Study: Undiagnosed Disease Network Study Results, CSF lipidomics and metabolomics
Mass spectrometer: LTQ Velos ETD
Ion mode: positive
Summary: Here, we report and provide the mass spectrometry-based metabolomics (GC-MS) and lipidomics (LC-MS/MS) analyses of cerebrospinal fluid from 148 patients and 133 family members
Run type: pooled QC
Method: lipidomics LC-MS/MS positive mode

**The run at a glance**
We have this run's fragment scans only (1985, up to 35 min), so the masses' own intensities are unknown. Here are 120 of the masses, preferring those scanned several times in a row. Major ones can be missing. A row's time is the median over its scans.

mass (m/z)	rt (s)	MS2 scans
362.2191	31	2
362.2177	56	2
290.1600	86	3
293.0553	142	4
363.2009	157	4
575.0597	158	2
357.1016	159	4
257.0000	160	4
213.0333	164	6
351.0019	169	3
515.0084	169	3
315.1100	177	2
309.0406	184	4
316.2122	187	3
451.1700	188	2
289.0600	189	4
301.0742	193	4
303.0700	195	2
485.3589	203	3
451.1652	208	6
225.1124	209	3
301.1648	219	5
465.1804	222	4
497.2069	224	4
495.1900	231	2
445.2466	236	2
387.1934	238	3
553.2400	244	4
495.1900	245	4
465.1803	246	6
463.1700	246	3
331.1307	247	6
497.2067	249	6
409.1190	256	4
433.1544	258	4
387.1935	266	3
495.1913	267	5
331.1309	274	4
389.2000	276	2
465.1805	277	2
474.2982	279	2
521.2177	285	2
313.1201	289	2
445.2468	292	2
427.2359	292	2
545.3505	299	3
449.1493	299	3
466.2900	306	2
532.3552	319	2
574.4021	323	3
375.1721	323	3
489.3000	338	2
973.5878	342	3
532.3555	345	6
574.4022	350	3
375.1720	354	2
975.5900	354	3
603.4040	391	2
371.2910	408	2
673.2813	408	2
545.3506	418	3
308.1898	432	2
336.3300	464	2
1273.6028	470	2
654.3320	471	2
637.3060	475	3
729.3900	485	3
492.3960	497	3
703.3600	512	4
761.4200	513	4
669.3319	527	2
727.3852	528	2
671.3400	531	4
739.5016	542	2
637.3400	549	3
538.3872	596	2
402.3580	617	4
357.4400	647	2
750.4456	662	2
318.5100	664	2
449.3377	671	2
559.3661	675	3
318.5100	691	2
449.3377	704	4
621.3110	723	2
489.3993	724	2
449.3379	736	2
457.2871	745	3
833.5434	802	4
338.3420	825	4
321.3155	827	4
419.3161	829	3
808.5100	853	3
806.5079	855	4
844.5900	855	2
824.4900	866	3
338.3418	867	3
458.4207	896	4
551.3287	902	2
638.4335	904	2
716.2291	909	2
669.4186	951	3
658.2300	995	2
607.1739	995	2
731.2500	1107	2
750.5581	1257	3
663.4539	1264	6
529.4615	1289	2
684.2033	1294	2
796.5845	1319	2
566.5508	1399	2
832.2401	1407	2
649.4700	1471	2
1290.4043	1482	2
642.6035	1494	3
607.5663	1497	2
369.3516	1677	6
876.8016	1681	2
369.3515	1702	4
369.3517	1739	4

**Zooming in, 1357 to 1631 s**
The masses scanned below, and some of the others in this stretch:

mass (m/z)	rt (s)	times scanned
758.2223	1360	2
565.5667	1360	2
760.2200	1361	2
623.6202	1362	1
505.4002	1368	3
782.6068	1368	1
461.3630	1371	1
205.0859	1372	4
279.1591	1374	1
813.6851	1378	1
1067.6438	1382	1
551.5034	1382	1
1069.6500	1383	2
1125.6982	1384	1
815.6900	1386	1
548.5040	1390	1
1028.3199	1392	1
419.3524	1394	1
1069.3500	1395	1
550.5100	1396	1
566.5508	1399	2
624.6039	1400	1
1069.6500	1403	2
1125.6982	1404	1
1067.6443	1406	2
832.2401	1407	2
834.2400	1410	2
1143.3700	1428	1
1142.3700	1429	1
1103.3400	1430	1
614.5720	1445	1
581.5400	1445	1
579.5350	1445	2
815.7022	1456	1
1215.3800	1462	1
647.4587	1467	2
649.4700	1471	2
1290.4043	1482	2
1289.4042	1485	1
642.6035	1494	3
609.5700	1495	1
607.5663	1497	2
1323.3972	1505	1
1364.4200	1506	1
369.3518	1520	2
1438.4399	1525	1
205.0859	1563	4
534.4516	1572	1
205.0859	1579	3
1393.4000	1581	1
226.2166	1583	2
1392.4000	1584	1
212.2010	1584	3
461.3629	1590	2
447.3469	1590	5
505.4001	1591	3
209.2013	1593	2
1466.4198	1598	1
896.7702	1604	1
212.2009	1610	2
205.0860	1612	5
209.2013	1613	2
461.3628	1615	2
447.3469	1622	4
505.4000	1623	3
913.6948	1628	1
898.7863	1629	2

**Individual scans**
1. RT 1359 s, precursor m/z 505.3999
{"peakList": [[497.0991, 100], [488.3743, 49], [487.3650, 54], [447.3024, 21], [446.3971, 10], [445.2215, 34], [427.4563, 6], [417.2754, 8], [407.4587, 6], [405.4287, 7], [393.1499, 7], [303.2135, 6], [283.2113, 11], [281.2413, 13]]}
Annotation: Tentative composition C30H53N2O4+. A better scan would help confirm this.

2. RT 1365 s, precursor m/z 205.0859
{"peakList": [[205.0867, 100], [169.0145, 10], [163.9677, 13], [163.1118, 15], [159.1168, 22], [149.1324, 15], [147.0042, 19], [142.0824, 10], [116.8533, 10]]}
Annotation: Tentative composition C12H13O3+. A better scan would help confirm this.

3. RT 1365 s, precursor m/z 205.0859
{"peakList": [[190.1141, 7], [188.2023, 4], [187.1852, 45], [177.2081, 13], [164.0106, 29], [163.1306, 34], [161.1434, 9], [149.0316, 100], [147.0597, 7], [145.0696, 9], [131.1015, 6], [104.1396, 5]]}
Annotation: Tentative composition C12H13O3+. A better scan would help confirm this. Much of the strong signal is not assigned to this ion.

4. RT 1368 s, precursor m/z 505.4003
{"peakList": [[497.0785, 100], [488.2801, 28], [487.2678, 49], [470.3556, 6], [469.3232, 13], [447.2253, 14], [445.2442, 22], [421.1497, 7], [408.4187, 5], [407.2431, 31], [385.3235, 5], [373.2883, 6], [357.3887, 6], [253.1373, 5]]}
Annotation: Tentative composition C30H53N2O4+. A better scan would help confirm this. Much of the strong signal is not assigned to this ion.

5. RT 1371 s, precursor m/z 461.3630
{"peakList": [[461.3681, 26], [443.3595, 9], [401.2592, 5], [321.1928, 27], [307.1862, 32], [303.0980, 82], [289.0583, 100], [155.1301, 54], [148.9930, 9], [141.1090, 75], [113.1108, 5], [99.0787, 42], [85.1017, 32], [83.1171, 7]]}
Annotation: The ion is C29H49O4+. A better scan would help confirm this. Much of the strong signal is not assigned to this ion.

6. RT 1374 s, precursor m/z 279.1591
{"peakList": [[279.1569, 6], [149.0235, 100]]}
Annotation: C16H23O4+; most likely C16H22O4 as [M+H]+. No structure assigned. (p = 0.80).
Peaks: 279.1569 precursor | 149.0235 C8H5O3+ loss of C8H18O

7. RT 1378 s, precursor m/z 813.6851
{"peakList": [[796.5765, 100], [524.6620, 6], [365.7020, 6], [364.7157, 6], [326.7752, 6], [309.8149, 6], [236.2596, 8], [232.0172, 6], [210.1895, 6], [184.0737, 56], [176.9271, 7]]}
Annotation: Level 3: SM 42:2;O2 | C47H93N2O6P | [M+H]+. Only the total of carbons and double bonds is known.
Peaks: 184.0737 C5H15NO4P+

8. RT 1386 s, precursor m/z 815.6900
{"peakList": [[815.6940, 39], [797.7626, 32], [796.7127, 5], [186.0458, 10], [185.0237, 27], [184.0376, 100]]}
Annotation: A weak lead: SM 42:2;O2, C47H93N2O6P, [M+H]+. What was isolated is the M+2 isotope of that ion. (p = 0.61)

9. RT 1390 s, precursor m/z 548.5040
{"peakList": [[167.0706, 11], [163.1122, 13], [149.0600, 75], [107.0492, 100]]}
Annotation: [M+NH4]+ of C35H62O3; probably Irganox 1076, CCCCCCCCCCCCCCCCCCOC(=O)CCc1cc(C(C)(C)C)c(O)c(C(C)(C)C)c1 or a near isomer. (p = 0.82). Likely class: Fatty Acyls.
Peaks: 167.0706 C9H11O3+ | 163.1122 C11H15O+ | 149.0600 C9H9O2+ | 107.0492 C7H7O+

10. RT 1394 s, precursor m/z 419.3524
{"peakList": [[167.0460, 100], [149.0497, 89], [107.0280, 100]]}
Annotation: Tentative composition C27H47O3+. A better scan would help confirm this. Much of the strong signal is not assigned to this ion.

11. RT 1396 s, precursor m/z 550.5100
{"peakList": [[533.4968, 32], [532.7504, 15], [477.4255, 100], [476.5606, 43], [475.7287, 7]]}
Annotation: Tentative composition C35H66NO3+. What was isolated is the M+2 isotope of that ion.

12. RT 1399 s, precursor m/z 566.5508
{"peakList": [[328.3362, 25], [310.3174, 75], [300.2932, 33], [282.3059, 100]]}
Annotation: Tentative composition C36H72NO3+. Much of the strong signal is not assigned to this ion.

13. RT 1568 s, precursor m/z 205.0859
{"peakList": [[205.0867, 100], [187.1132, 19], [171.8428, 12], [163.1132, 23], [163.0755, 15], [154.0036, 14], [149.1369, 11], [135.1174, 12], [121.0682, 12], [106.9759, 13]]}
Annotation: Tentative composition C12H13O3+. A better scan would help confirm this.

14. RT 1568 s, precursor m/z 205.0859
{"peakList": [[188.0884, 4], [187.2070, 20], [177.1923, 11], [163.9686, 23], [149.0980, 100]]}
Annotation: Tentative composition C12H13O3+. A better scan would help confirm this. Much of the strong signal is not assigned to this ion.

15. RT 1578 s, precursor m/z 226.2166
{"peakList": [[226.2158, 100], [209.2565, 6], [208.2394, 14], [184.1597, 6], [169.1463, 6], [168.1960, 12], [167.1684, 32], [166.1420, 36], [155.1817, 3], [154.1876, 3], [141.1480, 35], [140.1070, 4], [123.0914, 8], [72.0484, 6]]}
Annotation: Tentative composition C14H28NO+. A better scan would help confirm this.

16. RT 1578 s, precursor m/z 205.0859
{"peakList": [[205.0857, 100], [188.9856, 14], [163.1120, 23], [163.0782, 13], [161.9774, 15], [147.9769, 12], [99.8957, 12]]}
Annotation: The ion is C12H13O3+. A better scan would help confirm this.

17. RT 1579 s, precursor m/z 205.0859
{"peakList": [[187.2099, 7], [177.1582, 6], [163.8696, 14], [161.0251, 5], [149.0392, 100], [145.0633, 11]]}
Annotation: Tentative composition C12H13O3+.

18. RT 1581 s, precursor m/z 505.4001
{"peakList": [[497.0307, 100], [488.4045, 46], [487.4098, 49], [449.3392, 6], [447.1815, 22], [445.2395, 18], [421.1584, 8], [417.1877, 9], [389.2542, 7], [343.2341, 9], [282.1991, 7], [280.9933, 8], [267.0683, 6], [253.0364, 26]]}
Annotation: Tentative composition C30H53N2O4+. A better scan would help confirm this.

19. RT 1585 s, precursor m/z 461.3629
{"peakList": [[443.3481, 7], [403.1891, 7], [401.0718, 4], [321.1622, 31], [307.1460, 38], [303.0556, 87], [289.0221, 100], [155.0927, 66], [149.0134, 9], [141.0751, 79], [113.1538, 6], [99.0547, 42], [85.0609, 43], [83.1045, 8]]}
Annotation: Tentative composition C29H49O4+. A better scan would help confirm this. Much of the strong signal is not assigned to this ion.

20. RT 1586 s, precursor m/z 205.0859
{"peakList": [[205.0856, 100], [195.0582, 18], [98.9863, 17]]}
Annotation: Tentative composition C12H13O3+. A better scan would help confirm this.

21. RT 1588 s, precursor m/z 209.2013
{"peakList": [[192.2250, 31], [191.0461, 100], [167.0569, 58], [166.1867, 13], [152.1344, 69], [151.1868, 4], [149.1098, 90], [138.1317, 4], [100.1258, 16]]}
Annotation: The ion is C13H25N2+. A better scan would help confirm this.

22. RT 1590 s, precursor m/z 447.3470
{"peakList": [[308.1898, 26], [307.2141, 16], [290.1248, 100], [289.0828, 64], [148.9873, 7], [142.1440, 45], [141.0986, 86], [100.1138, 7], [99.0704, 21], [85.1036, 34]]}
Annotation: Tentative composition C28H47O4+. A better scan would help confirm this. Much of the strong signal is not assigned to this ion.

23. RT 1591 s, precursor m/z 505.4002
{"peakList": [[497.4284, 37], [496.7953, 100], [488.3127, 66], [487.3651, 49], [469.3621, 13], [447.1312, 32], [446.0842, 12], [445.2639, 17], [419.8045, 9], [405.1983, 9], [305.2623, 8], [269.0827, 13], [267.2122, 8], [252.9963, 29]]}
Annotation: Tentative composition C30H53N2O4+. A better scan would help confirm this.

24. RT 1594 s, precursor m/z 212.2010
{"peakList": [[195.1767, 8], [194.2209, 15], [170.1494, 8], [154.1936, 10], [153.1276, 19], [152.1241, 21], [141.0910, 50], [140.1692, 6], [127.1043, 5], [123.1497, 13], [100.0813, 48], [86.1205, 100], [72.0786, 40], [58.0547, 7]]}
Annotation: Tentative composition C13H26NO+. Much of the strong signal is not assigned to this ion.

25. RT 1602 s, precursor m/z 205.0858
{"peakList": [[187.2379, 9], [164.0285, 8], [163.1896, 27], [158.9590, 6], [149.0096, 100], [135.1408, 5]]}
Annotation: The ion is C12H13O3+. A better scan would help confirm this. Much of the strong signal is not assigned to this ion.

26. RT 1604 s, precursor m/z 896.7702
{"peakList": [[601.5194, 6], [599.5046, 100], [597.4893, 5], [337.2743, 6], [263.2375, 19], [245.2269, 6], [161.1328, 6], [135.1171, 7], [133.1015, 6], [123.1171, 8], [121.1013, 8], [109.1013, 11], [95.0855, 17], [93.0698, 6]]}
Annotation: Lipid: TG 54:6 (C57H98O6, [M+NH4]+). Sum composition; the individual chains are not resolved.
Peaks: 601.5194 C39H69O4+ | 599.5046 C39H67O4+ | 597.4893 C39H65O4+ | 337.2743 C21H37O3+ | 263.2375 C18H31O+ | 245.2269 C18H29+ | 161.1328 C12H17+ | 135.1171 C10H15+ | 133.1015 C10H13+ | 123.1171 C9H15+ | 121.1013 C9H13+ | 109.1013 C8H13+ | 95.0855 C7H11+ | 93.0698 C7H9+

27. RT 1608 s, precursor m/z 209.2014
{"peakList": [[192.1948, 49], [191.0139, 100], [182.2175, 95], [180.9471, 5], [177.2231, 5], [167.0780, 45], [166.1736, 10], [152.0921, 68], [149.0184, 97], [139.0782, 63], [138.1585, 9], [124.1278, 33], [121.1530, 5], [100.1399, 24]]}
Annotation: The ion is C13H25N2+. A better scan would help confirm this.

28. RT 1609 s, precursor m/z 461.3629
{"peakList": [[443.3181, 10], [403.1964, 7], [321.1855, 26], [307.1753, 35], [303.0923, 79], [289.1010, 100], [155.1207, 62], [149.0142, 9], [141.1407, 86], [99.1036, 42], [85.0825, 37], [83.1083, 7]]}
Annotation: Tentative composition C29H49O4+. A better scan would help confirm this. Much of the strong signal is not assigned to this ion.

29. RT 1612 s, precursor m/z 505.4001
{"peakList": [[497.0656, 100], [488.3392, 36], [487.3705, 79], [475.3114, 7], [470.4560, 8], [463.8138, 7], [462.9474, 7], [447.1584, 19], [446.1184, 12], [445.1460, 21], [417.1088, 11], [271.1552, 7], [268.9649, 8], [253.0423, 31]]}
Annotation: Tentative composition C30H53N2O4+. A better scan would help confirm this.

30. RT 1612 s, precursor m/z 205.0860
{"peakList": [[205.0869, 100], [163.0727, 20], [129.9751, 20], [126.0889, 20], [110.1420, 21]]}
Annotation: Tentative composition C12H13O3+. A better scan would help confirm this.

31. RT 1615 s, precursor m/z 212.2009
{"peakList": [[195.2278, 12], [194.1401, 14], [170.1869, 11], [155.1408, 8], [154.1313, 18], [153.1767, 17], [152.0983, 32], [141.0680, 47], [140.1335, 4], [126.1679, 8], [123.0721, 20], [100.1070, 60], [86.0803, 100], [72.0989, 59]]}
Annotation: Tentative composition C13H26NO+. Much of the strong signal is not assigned to this ion.

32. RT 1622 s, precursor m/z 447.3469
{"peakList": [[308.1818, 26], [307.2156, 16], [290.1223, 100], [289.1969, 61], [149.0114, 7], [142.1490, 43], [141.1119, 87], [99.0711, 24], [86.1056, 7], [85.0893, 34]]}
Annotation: Tentative composition C28H47O4+. A better scan would help confirm this. Much of the strong signal is not assigned to this ion.

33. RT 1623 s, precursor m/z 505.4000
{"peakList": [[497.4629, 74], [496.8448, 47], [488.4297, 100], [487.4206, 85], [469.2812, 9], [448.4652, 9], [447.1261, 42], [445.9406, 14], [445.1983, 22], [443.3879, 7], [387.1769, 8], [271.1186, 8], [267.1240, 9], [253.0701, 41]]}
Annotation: Tentative composition C30H53N2O4+. A better scan would help confirm this. Much of the strong signal is not assigned to this ion.

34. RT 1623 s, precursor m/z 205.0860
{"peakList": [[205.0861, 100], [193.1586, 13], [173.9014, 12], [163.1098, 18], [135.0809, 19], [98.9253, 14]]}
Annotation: Tentative composition C12H13O3+.

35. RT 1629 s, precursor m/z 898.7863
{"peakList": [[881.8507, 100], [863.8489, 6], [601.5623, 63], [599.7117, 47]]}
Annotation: Tentative composition C57H104NO6+.

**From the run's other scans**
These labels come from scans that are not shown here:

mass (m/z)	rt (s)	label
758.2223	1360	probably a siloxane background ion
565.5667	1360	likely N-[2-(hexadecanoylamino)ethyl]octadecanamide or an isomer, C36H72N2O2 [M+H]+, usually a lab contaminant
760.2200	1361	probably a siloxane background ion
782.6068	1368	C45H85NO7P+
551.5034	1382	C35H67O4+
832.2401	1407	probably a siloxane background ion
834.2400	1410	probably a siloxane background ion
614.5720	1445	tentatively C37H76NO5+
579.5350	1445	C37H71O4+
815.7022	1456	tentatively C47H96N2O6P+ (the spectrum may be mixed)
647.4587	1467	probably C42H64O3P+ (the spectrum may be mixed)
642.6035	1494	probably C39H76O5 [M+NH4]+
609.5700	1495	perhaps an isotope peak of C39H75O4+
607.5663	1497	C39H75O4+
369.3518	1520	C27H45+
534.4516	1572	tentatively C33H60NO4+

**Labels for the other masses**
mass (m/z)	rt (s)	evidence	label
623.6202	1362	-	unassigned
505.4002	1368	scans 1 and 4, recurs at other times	tentatively C30H53N2O4+ (perhaps background, or a peak's tail)
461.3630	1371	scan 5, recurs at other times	probably C29H49O4+ (the spectrum may be mixed) (perhaps background, or a peak's tail)
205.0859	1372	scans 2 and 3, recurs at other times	tentatively C12H13O3+ (perhaps background, or a peak's tail)
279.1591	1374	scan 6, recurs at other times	probably C16H22O4 [M+H]+ (perhaps background, or a peak's tail)
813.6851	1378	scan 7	SM 42:2;O2, C47H93N2O6P [M+H]+
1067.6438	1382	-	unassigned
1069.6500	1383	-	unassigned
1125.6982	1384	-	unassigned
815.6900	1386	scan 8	perhaps an isotope peak of C47H94N2O6P+
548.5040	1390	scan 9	likely Irganox 1076 or an isomer, C35H62O3 [M+NH4]+, usually a lab contaminant
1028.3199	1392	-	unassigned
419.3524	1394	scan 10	tentatively C27H47O3+ (the spectrum may be mixed)
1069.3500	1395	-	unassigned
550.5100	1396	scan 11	perhaps an isotope peak of C35H66NO3+
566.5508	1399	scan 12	tentatively C36H72NO3+ (the spectrum may be mixed)
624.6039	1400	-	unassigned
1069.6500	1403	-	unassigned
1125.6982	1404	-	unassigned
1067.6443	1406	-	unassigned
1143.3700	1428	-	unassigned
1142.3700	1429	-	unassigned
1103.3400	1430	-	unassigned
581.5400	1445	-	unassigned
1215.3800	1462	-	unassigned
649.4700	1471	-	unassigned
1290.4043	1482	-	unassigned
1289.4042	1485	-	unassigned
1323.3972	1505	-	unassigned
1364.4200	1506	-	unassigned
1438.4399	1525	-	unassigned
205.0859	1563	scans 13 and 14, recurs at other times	tentatively C12H13O3+ (perhaps background, or a peak's tail)
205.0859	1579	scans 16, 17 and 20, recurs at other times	probably C12H13O3+ (perhaps background, or a peak's tail)
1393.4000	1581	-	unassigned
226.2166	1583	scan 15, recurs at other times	tentatively C14H28NO+ (perhaps background, or a peak's tail)
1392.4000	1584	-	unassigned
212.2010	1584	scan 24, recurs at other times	tentatively C13H26NO+ (the spectrum may be mixed) (perhaps background, or a peak's tail)
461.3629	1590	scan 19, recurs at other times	tentatively C29H49O4+ (the spectrum may be mixed) (perhaps background, or a peak's tail)
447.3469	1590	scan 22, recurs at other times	tentatively C28H47O4+ (the spectrum may be mixed) (perhaps background, or a peak's tail)
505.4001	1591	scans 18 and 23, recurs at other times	tentatively C30H53N2O4+ (perhaps background, or a peak's tail)
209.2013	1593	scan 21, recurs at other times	probably C13H25N2+ (perhaps background, or a peak's tail)
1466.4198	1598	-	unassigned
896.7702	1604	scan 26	TG 54:6, C57H98O6 [M+NH4]+
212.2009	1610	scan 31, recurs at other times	tentatively C13H26NO+ (the spectrum may be mixed) (perhaps background, or a peak's tail)
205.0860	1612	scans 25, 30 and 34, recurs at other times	probably C12H13O3+ (the spectrum may be mixed) (perhaps background, or a peak's tail)
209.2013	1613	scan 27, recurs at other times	probably C13H25N2+ (perhaps background, or a peak's tail)
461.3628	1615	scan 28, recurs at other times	tentatively C29H49O4+ (the spectrum may be mixed) (perhaps background, or a peak's tail)
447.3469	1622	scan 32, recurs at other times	tentatively C28H47O4+ (the spectrum may be mixed) (perhaps background, or a peak's tail)
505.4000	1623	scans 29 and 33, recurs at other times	tentatively C30H53N2O4+ (perhaps background, or a peak's tail)
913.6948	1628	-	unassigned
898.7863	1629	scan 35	tentatively C57H104NO6+